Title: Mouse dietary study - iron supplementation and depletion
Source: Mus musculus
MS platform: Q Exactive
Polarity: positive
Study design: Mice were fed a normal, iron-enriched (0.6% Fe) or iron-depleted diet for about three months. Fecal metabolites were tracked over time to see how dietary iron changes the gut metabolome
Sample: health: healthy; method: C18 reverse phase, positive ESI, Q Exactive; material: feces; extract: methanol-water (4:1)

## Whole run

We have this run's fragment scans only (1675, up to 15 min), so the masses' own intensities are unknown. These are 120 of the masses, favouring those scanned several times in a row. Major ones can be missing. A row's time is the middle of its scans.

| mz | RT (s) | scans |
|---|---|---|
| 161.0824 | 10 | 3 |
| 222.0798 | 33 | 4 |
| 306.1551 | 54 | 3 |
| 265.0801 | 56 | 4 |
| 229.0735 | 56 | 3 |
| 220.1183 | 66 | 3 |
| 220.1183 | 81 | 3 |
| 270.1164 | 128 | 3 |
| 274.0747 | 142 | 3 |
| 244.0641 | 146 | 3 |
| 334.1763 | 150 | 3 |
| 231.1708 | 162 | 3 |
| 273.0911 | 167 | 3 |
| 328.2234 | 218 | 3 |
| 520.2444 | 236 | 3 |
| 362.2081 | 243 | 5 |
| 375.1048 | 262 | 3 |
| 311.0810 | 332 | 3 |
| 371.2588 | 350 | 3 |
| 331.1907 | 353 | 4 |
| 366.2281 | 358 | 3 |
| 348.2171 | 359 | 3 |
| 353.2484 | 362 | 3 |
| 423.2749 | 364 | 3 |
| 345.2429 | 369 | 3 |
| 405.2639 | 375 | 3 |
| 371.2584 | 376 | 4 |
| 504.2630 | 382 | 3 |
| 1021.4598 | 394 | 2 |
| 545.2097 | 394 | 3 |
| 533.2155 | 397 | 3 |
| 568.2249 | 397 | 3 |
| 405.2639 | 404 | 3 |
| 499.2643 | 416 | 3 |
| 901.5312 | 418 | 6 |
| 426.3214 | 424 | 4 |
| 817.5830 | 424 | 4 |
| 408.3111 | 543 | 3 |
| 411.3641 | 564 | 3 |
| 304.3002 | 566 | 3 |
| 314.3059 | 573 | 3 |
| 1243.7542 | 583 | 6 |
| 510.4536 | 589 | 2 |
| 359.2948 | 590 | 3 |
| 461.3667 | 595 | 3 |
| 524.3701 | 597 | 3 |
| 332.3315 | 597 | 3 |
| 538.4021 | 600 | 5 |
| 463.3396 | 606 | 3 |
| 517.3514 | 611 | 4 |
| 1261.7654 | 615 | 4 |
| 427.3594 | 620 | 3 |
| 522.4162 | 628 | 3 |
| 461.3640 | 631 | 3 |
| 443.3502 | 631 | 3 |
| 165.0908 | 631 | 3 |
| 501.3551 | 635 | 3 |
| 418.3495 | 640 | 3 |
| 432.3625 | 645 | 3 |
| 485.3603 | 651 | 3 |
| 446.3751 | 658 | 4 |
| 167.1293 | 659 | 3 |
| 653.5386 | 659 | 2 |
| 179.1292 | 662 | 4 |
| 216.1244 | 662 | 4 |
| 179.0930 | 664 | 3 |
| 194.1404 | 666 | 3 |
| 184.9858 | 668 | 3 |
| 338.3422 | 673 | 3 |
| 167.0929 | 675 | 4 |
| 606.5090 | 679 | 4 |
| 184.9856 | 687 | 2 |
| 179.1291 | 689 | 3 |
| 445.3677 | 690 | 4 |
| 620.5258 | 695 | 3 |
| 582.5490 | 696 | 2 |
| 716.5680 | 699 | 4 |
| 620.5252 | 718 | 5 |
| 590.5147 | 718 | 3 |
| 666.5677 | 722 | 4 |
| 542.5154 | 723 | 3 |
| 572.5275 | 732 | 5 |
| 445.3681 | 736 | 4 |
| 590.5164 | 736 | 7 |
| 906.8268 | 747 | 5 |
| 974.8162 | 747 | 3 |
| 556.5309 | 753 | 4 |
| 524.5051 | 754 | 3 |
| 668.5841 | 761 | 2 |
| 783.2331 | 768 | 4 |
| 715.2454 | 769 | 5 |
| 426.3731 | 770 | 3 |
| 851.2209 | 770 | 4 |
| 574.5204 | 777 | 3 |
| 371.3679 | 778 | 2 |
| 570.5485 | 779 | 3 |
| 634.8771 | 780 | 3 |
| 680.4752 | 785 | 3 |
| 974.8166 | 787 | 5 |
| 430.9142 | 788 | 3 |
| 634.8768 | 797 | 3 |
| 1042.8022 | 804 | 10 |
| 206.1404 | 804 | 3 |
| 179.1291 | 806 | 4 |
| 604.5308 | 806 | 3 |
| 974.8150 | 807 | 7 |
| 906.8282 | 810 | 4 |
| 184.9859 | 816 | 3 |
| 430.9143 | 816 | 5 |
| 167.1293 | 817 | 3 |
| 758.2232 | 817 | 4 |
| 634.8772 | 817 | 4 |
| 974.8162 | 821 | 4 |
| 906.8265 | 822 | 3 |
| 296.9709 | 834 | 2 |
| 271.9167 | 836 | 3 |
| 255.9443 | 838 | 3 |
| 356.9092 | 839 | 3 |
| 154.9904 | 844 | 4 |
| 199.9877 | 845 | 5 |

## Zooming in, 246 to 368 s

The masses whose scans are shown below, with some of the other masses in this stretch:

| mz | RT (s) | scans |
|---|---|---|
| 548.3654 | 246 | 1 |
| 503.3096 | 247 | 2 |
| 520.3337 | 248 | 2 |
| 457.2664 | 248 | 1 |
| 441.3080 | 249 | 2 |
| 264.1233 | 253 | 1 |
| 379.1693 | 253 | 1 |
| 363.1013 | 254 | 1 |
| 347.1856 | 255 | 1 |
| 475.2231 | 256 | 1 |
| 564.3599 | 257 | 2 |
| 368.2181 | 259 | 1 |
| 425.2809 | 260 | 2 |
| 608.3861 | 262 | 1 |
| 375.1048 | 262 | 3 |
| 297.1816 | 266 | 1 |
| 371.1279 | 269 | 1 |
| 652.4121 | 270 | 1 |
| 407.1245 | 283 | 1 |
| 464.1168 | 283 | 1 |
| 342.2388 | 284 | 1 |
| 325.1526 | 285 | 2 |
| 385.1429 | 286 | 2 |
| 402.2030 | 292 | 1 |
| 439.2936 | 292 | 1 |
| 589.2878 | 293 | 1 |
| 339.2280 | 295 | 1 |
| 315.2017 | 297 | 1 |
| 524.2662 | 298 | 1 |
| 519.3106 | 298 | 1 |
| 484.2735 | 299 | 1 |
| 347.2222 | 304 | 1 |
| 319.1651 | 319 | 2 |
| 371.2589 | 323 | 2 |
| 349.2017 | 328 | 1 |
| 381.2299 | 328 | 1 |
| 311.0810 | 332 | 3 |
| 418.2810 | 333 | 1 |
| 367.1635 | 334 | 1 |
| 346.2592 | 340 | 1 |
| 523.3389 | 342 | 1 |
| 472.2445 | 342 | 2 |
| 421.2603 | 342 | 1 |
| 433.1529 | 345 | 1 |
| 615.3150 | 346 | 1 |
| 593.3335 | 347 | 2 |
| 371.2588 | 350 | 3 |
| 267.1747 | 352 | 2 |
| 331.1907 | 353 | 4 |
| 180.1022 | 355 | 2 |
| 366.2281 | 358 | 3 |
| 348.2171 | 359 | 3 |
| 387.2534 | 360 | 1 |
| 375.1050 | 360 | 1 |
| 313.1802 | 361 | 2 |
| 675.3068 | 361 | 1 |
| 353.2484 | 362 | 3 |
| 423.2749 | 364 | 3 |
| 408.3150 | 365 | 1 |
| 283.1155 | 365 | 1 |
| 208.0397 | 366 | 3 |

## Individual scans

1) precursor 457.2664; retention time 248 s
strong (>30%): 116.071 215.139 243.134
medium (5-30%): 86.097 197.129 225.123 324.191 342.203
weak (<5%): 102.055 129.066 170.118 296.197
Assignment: Likely formula C21H36N4O7 ([M+H]+, ion C21H37N4O7+). Confidence 0.92. Class: Carboxylic acids and derivatives.
Ranked candidates for C21H36N4O7 [M+H]+: CCC(C)C(NC(=O)C(N)CCC(=O)O)C(=O)NC(C(=O)N1CCCC1C(=O)O)C(C)C (in silico), p=8% | CC(C)CC(NC(=O)C(N)CCC(=O)O)C(=O)NC(C(=O)N1CCCC1C(=O)O)C(C)C (in silico), p=6% | something else, p=86%
Assigned peaks: m/z 342.203 C16H28N3O5+ | m/z 243.134 C11H19N2O4+ | m/z 225.123 C11H17N2O3+ | m/z 215.139 C10H19N2O3+ | m/z 197.129 C10H17N2O2+ | m/z 129.066 C5H9N2O2+ | m/z 116.071 C5H10NO2+ | m/z 102.055 C4H8NO2+ | m/z 86.097 C5H12N+

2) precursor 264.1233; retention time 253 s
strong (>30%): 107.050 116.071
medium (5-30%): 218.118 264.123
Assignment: Likely formula C14H17NO4 ([M+H]+, ion C14H18NO4+). Confidence 1.00. Class: Carboxylic acids and derivatives.
Ranked candidates for C14H17NO4 [M+H]+: O=C(O)C1CCCN1C(=O)CCc1ccc(O)cc1 (in silico), p=21% | something else, p=79%
Assigned peaks: m/z 264.123 C14H18NO4+ precursor | m/z 218.118 C13H16NO2+ | m/z 116.071 C5H10NO2+ | m/z 107.050 C7H7O+

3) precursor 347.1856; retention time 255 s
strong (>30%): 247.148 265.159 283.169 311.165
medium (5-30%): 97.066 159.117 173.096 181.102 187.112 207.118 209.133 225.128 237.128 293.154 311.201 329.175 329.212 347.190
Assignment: Best ion formula, uncertain: C20H27O5+. Confidence 0.88.
Assigned peaks: m/z 347.190 C20H27O5+ precursor | m/z 329.175 C20H25O4+ | m/z 311.165 C20H23O3+ | m/z 293.154 C20H21O2+ | m/z 283.169 C19H23O2+ | m/z 265.159 C19H21O+ | m/z 247.148 C19H19+ | m/z 237.128 C17H17O+ | m/z 225.128 C16H17O+ | m/z 209.133 C16H17+ | m/z 187.112 C13H15O+ | m/z 181.102 C14H13+ | m/z 173.096 C12H13O+ | m/z 159.117 C12H15+ | m/z 97.066 C6H9O+

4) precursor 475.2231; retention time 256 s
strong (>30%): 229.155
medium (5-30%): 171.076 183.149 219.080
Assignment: Composition C20H35N4O7S+; not identified further. Confidence 1.00.
Assigned peaks: m/z 229.155 C11H21N2O3+ | m/z 219.080 C8H15N2O3S+ | m/z 183.149 C10H19N2O+ | m/z 171.076 C7H11N2O3+

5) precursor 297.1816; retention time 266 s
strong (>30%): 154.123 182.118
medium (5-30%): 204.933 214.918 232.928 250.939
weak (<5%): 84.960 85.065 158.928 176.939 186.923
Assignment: Likely formula C15H24N2O4 ([M+H]+, ion C15H25N2O4+). Confidence 0.97.
Assigned peaks: m/z 182.118 C10H16NO2+ | m/z 154.123 C9H16NO+ | m/z 85.065 C5H9O+

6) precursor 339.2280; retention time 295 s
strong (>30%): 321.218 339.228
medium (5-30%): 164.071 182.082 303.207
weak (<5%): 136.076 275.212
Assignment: Composition C18H31N2O4+; not identified further. Confidence 0.99.
Assigned peaks: m/z 339.228 C18H31N2O4+ precursor | m/z 321.218 C18H29N2O3+ | m/z 303.207 C18H27N2O2+ | m/z 275.212 C17H27N2O+ | m/z 182.082 C9H12NO3+ | m/z 164.071 C9H10NO2+

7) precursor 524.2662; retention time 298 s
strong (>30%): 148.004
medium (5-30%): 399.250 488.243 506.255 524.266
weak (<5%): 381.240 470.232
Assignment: Likely formula C25H43NO7S ([M+Na]+, ion C25H43NNaO7S+). Confidence 0.96. Class: Steroids and steroid derivatives.
Ranked candidates for C25H43NO7S [M+Na]+: CC(CC(=O)NCCS(=O)(=O)O)C1CCC2C3C(O)C(O)C4CC(O)CCC4(C)C3CCC12C (in silico), p=10% | CC12CCC(O)CC1CC(O)C1C2CC(O)C2(C)C(CCCC(=O)NCCS(=O)(=O)O)CCC12, p=3% | something else, p=87%
Assigned peaks: m/z 524.266 C25H43NNaO7S+ precursor | m/z 506.255 C25H41NNaO6S+ | m/z 399.250 C23H36NaO4+

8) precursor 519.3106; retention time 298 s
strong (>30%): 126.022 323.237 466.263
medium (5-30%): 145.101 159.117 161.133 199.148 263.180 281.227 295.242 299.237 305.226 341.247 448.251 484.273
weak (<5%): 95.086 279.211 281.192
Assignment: Elutes with scan 7, and the two masses fit one molecule, C25H43NO7S, as [M+Na]+ there and [M+NH4]+ here. The ion is then C25H47N2O7S+.
Assigned peaks: m/z 484.273 C25H42NO6S+ | m/z 466.263 C25H40NO5S+ | m/z 448.251 C25H38NO4S+ | m/z 341.247 C23H33O2+ | m/z 199.148 C15H19+ | m/z 161.133 C12H17+ | m/z 159.117 C12H15+ | m/z 145.101 C11H13+ | m/z 126.022 C2H8NO3S+ | m/z 95.086 C7H11+

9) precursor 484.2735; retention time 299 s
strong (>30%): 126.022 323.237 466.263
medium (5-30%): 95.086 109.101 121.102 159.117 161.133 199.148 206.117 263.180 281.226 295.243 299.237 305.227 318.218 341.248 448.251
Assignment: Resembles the [M+H-H2O]+ spectrum of taurohyocholic acid (CC(CCC(=O)NCCS(=O)(=O)O)C1CCC2C3C(O)C(O)C4CC(O)CCC4(C)C3CCC12C, m/z 498.2884); the precursor differs by -CH2. Ion formula C25H42NO6S+. The link is tentative.
Assigned peaks: m/z 466.263 C25H40NO5S+ | m/z 448.251 C25H38NO4S+ | m/z 341.248 C23H33O2+ | m/z 323.237 C23H31O+ | m/z 305.227 C23H29+ | m/z 199.148 C15H19+ | m/z 161.133 C12H17+ | m/z 159.117 C12H15+ | m/z 126.022 C2H8NO3S+ | m/z 121.102 C9H13+ | m/z 109.101 C8H13+ | m/z 95.086 C7H11+

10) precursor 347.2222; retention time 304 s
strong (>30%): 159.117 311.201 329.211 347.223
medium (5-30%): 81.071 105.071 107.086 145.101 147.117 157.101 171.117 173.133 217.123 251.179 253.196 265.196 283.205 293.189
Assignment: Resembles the [M+H]+ spectrum of Digitoxigenin (CC12CCC(O)CC1CCC1C2CCC2(C)C(C3=CC(=O)OC3)CCC12O, m/z 375.2530); the precursor differs by -C2H4. Likely C21H30O4, observed as [M+H]+. The link is tentative.
Assigned peaks: m/z 347.223 C21H31O4+ precursor | m/z 329.211 C21H29O3+ | m/z 311.201 C21H27O2+ | m/z 293.189 C21H25O+ | m/z 265.196 C20H25+ | m/z 251.179 C19H23+ | m/z 217.123 C14H17O2+ | m/z 173.133 C13H17+ | m/z 171.117 C13H15+ | m/z 159.117 C12H15+ | m/z 157.101 C12H13+ | m/z 147.117 C11H15+ | m/z 145.101 C11H13+ | m/z 107.086 C8H11+ | m/z 105.071 C8H9+ | m/z 81.071 C6H9+

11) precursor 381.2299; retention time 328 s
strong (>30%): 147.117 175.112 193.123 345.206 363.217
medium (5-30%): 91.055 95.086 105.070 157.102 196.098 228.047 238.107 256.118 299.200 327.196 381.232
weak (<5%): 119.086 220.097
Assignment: Likely formula C21H32O6 ([M+H]+, ion C21H33O6+). Confidence 0.72.
Assigned peaks: m/z 381.232 C21H33O6+ precursor | m/z 363.217 C21H31O5+ | m/z 345.206 C21H29O4+ | m/z 327.196 C21H27O3+ | m/z 193.123 C12H17O2+ | m/z 175.112 C12H15O+ | m/z 157.102 C12H13+ | m/z 147.117 C11H15+ | m/z 119.086 C9H11+ | m/z 105.070 C8H9+ | m/z 95.086 C7H11+ | m/z 91.055 C7H7+

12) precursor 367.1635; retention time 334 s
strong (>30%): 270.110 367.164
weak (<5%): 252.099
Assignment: Likely formula C19H24N2O4 ([M+Na]+, ion C19H24N2NaO4+). Confidence 0.81.
Ranked candidates for C19H24N2O4 [M+Na]+: O=C(O)C1CCCN1C(=O)C1CCCN1C(=O)CCc1ccccc1 (in silico), p=12% | something else, p=88%
Assigned peaks: m/z 367.164 C19H24N2NaO4+ precursor | m/z 270.110 C14H17NNaO3+ | m/z 252.099 C14H15NNaO2+

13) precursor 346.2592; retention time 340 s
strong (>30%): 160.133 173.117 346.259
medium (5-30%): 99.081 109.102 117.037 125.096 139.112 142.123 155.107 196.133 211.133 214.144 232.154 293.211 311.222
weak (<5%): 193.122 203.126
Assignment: Likely formula C18H35NO5 ([M+H]+, ion C18H36NO5+). Confidence 0.87.
Assigned peaks: m/z 346.259 C18H36NO5+ precursor | m/z 311.222 C18H31O4+ | m/z 293.211 C18H29O3+ | m/z 232.154 C11H22NO4+ | m/z 214.144 C11H20NO3+ | m/z 173.117 C9H17O3+ | m/z 160.133 C8H18NO2+ | m/z 155.107 C9H15O2+ | m/z 142.123 C8H16NO+ | m/z 139.112 C9H15O+ | m/z 125.096 C8H13O+ | m/z 109.102 C8H13+ | m/z 99.081 C6H11O+

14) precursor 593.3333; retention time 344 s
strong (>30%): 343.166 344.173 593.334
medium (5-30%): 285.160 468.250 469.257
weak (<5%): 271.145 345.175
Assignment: Likely formula C33H44N4O6 ([M+H]+, ion C33H45N4O6+). Confidence 0.74. Class: Tetrapyrroles and derivatives.
Ranked candidates for C33H44N4O6 [M+H]+: CCC1=C(C)C(Cc2[nH]c(C=C3N=C(CC4NC(=O)C(C)C4CC)C(C)=C3CCC(=O)O)c(CCC(=O)O)c2C)NC1=O (in silico), p=16% | something else, p=84%
Assigned peaks: m/z 593.334 C33H45N4O6+ precursor | m/z 468.250 C26H34N3O5+ | m/z 344.173 C19H24N2O4+• | m/z 343.166 C19H23N2O4+ | m/z 285.160 C17H21N2O2+

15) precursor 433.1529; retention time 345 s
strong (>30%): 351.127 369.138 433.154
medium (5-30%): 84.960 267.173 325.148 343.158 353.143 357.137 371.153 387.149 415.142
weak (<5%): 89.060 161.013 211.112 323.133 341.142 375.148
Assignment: Mass differences fit H2O to 415.142, CH2O2 to 387.149, CH2O2 + H2O to 369.138. Low-mass fragments fit 89.060 C4H9O2+.

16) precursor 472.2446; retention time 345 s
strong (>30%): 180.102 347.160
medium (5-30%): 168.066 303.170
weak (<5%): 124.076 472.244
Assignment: Ranked ion formulas (unconfirmed): C25H34N3O6+, score 0.58. Top candidate: [M+H]+ of C25H33N3O6. Under C25H34N3O6+: fragment formulas: 347.160 C18H23N2O5+, 303.170 C17H23N2O3+, 180.102 C10H14NO2+, 168.066 C8H10NO3+, 124.076 C7H10NO+.

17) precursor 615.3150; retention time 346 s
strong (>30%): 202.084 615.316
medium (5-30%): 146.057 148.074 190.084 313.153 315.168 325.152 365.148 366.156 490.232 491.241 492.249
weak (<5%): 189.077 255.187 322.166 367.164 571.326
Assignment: Appears at about the same time as scan 14, and together they fit one molecule, C33H44N4O6, as [M+H]+ there and [M+Na]+ here. Tentatively Urobilinogen, CCC1=C(C)C(Cc2[nH]c(Cc3[nH]c(CC4NC(=O)C(C)=C4CC)c(C)c3CCC(=O)O)c(CCC(=O)O)c2C)NC1=O (C33H44N4O6, [M+Na]+). Confidence 0.63. Class: Tetrapyrroles and derivatives.
Ranked candidates for C33H44N4O6 [M+Na]+: Urobilinogen, CCC1=C(C)C(Cc2[nH]c(Cc3[nH]c(CC4NC(=O)C(C)=C4CC)c(C)c3CCC(=O)O)c(CCC(=O)O)c2C)NC1=O, p=63% | CCC1=C(C)C(Cc2[nH]c(Cc3[nH]c(CC4NC(=O)C(CC)=C4C)c(C)c3CCC(=O)O)c(CCC(=O)O)c2C)NC1=O, p=4% | something else, p=33%
Assigned peaks: m/z 615.316 C33H44N4NaO6+ precursor | m/z 571.326 C32H44N4NaO4+ | m/z 491.241 C28H36NaO6+ | m/z 490.232 C26H33N3NaO5+ | m/z 322.166 C17H24NO5+ | m/z 255.187 C17H23N2+ | m/z 202.084 C10H13NNaO2+ | m/z 190.084 C9H13NNaO2+ | m/z 189.077 C9H9N4O+ | m/z 148.074 C7H11NNaO+

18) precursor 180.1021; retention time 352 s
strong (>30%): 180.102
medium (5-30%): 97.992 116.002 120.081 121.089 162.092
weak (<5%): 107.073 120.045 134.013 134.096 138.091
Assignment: Best ion formula, uncertain: C10H14NO2+.

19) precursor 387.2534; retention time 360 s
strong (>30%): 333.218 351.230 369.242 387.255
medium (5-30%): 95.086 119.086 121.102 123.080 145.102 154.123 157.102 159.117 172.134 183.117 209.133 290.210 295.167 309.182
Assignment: Composition C24H35O4+; not identified further.

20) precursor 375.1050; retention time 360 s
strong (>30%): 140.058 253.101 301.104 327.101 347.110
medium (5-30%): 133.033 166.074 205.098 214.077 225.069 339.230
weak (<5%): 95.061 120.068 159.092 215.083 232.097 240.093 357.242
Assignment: Likely formula C15H22N2O5S2 ([M+H]+, ion C15H23N2O5S2+). Confidence 0.80. Class: Carboxylic acids and derivatives.
Assigned peaks: m/z 347.110 C14H23N2O4S2+ | m/z 327.101 C14H19N2O5S+ | m/z 301.104 C13H21N2O2S2+ | m/z 253.101 C12H17N2O2S+ | m/z 232.097 C13H14NO3+ | m/z 225.069 C10H13N2O2S+ | m/z 205.098 C11H13N2O2+ | m/z 159.092 C10H11N2+ | m/z 140.058 C6H8N2O2+• | m/z 133.033 C5H9O2S+

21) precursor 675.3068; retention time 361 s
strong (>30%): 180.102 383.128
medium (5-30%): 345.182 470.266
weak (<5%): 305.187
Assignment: Ranked ion formulas (unconfirmed): C41H43N2O7+, score 0.17.

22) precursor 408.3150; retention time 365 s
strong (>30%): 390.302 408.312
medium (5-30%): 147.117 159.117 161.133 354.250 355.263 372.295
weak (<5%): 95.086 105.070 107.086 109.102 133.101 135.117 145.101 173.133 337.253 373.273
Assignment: Mass differences fit 2 H2O to 372.295. Low-mass fragments fit 173.133 C13H17+, 161.133 C12H17+, 159.117 C12H15+, 147.117 C11H15+, 145.101 C11H13+, 135.117 C10H15+, 133.101 C10H13+, 109.102 C8H13+, 107.086 C8H11+, 105.070 C8H9+, 95.086 C7H11+.

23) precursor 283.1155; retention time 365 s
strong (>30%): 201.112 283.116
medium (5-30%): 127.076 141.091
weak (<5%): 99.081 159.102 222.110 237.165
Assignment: Best ion formula, uncertain: C12H20NaO6+. Confidence 0.76.
Ranked candidates for C12H20O6 [M+Na]+: COC1(C)CC(OC(C)=O)OC(C)C1OC(C)=O, p=10% | 2,2-bis(acetyloxymethyl)butyl acetate, CCC(COC(C)=O)(COC(C)=O)COC(C)=O, p=7% | something else, p=83%
Assigned peaks: m/z 283.116 C12H20NaO6+ precursor | m/z 201.112 C10H17O4+ | m/z 159.102 C8H15O3+ | m/z 141.091 C8H13O2+ | m/z 127.076 C7H11O2+

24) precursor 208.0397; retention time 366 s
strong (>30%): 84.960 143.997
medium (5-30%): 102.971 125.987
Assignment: Probably not a sample metabolite as such: calcium adduct ion, CaC7H10N3O2+. Confidence 0.80.

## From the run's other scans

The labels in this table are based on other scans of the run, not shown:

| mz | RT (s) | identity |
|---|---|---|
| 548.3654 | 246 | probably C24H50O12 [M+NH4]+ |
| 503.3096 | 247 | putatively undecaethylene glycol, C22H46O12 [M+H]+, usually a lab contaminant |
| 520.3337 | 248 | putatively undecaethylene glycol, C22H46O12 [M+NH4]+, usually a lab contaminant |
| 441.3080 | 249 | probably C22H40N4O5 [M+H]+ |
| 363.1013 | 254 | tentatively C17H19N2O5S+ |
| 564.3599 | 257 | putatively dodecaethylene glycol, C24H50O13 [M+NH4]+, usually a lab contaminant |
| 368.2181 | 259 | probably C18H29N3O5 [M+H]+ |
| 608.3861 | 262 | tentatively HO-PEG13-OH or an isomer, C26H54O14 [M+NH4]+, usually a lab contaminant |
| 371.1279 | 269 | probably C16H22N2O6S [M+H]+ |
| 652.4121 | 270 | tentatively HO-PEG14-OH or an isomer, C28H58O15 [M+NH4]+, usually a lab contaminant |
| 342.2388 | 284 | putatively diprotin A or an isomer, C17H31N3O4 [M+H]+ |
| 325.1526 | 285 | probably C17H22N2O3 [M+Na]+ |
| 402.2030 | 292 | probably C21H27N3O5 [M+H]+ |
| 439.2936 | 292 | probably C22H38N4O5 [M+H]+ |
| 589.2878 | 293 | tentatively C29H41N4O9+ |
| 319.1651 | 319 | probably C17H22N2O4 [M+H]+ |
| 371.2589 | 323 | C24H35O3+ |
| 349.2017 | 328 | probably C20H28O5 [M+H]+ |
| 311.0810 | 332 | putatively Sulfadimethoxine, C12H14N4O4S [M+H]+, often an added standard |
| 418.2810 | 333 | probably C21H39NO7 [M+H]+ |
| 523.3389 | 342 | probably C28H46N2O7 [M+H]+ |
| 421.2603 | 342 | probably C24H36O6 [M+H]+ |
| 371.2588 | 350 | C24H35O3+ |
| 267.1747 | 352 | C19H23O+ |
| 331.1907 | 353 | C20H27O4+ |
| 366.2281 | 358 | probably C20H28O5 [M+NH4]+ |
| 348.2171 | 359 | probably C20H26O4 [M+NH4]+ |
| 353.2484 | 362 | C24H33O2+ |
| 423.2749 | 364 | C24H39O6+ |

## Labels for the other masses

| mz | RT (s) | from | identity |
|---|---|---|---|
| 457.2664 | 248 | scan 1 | probably C21H36N4O7 [M+H]+ |
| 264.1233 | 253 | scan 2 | probably C14H17NO4 [M+H]+ |
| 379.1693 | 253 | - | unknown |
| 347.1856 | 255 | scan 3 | tentatively C20H27O5+ |
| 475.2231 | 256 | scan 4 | C20H35N4O7S+ |
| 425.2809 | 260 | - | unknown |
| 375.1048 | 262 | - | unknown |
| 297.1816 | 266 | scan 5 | probably C15H24N2O4 [M+H]+ |
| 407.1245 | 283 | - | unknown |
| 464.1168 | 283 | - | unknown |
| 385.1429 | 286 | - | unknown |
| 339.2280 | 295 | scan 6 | C18H31N2O4+ |
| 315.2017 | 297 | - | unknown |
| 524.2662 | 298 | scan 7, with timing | probably [M+Na]+ of the molecule that gives 519.3106 (C25H43NO7S) |
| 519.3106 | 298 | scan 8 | probably C25H43NO7S [M+NH4]+ |
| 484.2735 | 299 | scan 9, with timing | probably [M+H-H2O]+ of the molecule that gives 519.3106 (C25H43NO7S) |
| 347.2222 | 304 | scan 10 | probably C21H30O4 [M+H]+ |
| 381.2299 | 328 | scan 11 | probably C21H32O6 [M+H]+ |
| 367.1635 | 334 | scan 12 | probably C19H24N2O4 [M+Na]+ |
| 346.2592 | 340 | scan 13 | probably C18H35NO5 [M+H]+ |
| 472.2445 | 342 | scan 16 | unknown |
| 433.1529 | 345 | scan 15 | unknown |
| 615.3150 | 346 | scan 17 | tentatively Urobilinogen, C33H44N4O6 [M+Na]+ |
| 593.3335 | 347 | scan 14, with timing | probably [M+H]+ of the molecule that gives 615.3150 (tentatively Urobilinogen) |
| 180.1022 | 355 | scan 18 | tentatively C10H14NO2+ |
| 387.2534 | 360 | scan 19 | probably C24H35O4+ |
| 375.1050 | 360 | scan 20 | probably C15H22N2O5S2 [M+H]+ |
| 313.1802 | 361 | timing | probably [M+H-2H2O]+ of the molecule that gives 366.2281 (C20H28O5) |
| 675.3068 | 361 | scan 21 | unknown |
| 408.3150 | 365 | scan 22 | unknown |
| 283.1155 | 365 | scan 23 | tentatively C12H20NaO6+ |
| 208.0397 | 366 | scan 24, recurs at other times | probably a calcium adduct ion (perhaps background, or a peak's tail) |

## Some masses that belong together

- At 298 s, 3 masses probably come from one molecule, C25H43NO7S: 519.3106 [M+NH4]+, 524.2662 [M+Na]+ and 484.2735 [M+H-H2O]+.
- At 346 s, 2 masses probably come from one molecule, tentatively Urobilinogen (C33H44N4O6): 615.3150 [M+Na]+ and 593.3335 [M+H]+.
- At 358 s, 2 masses probably come from one molecule, C20H28O5: 366.2281 [M+NH4]+ and 313.1802 [M+H-2H2O]+.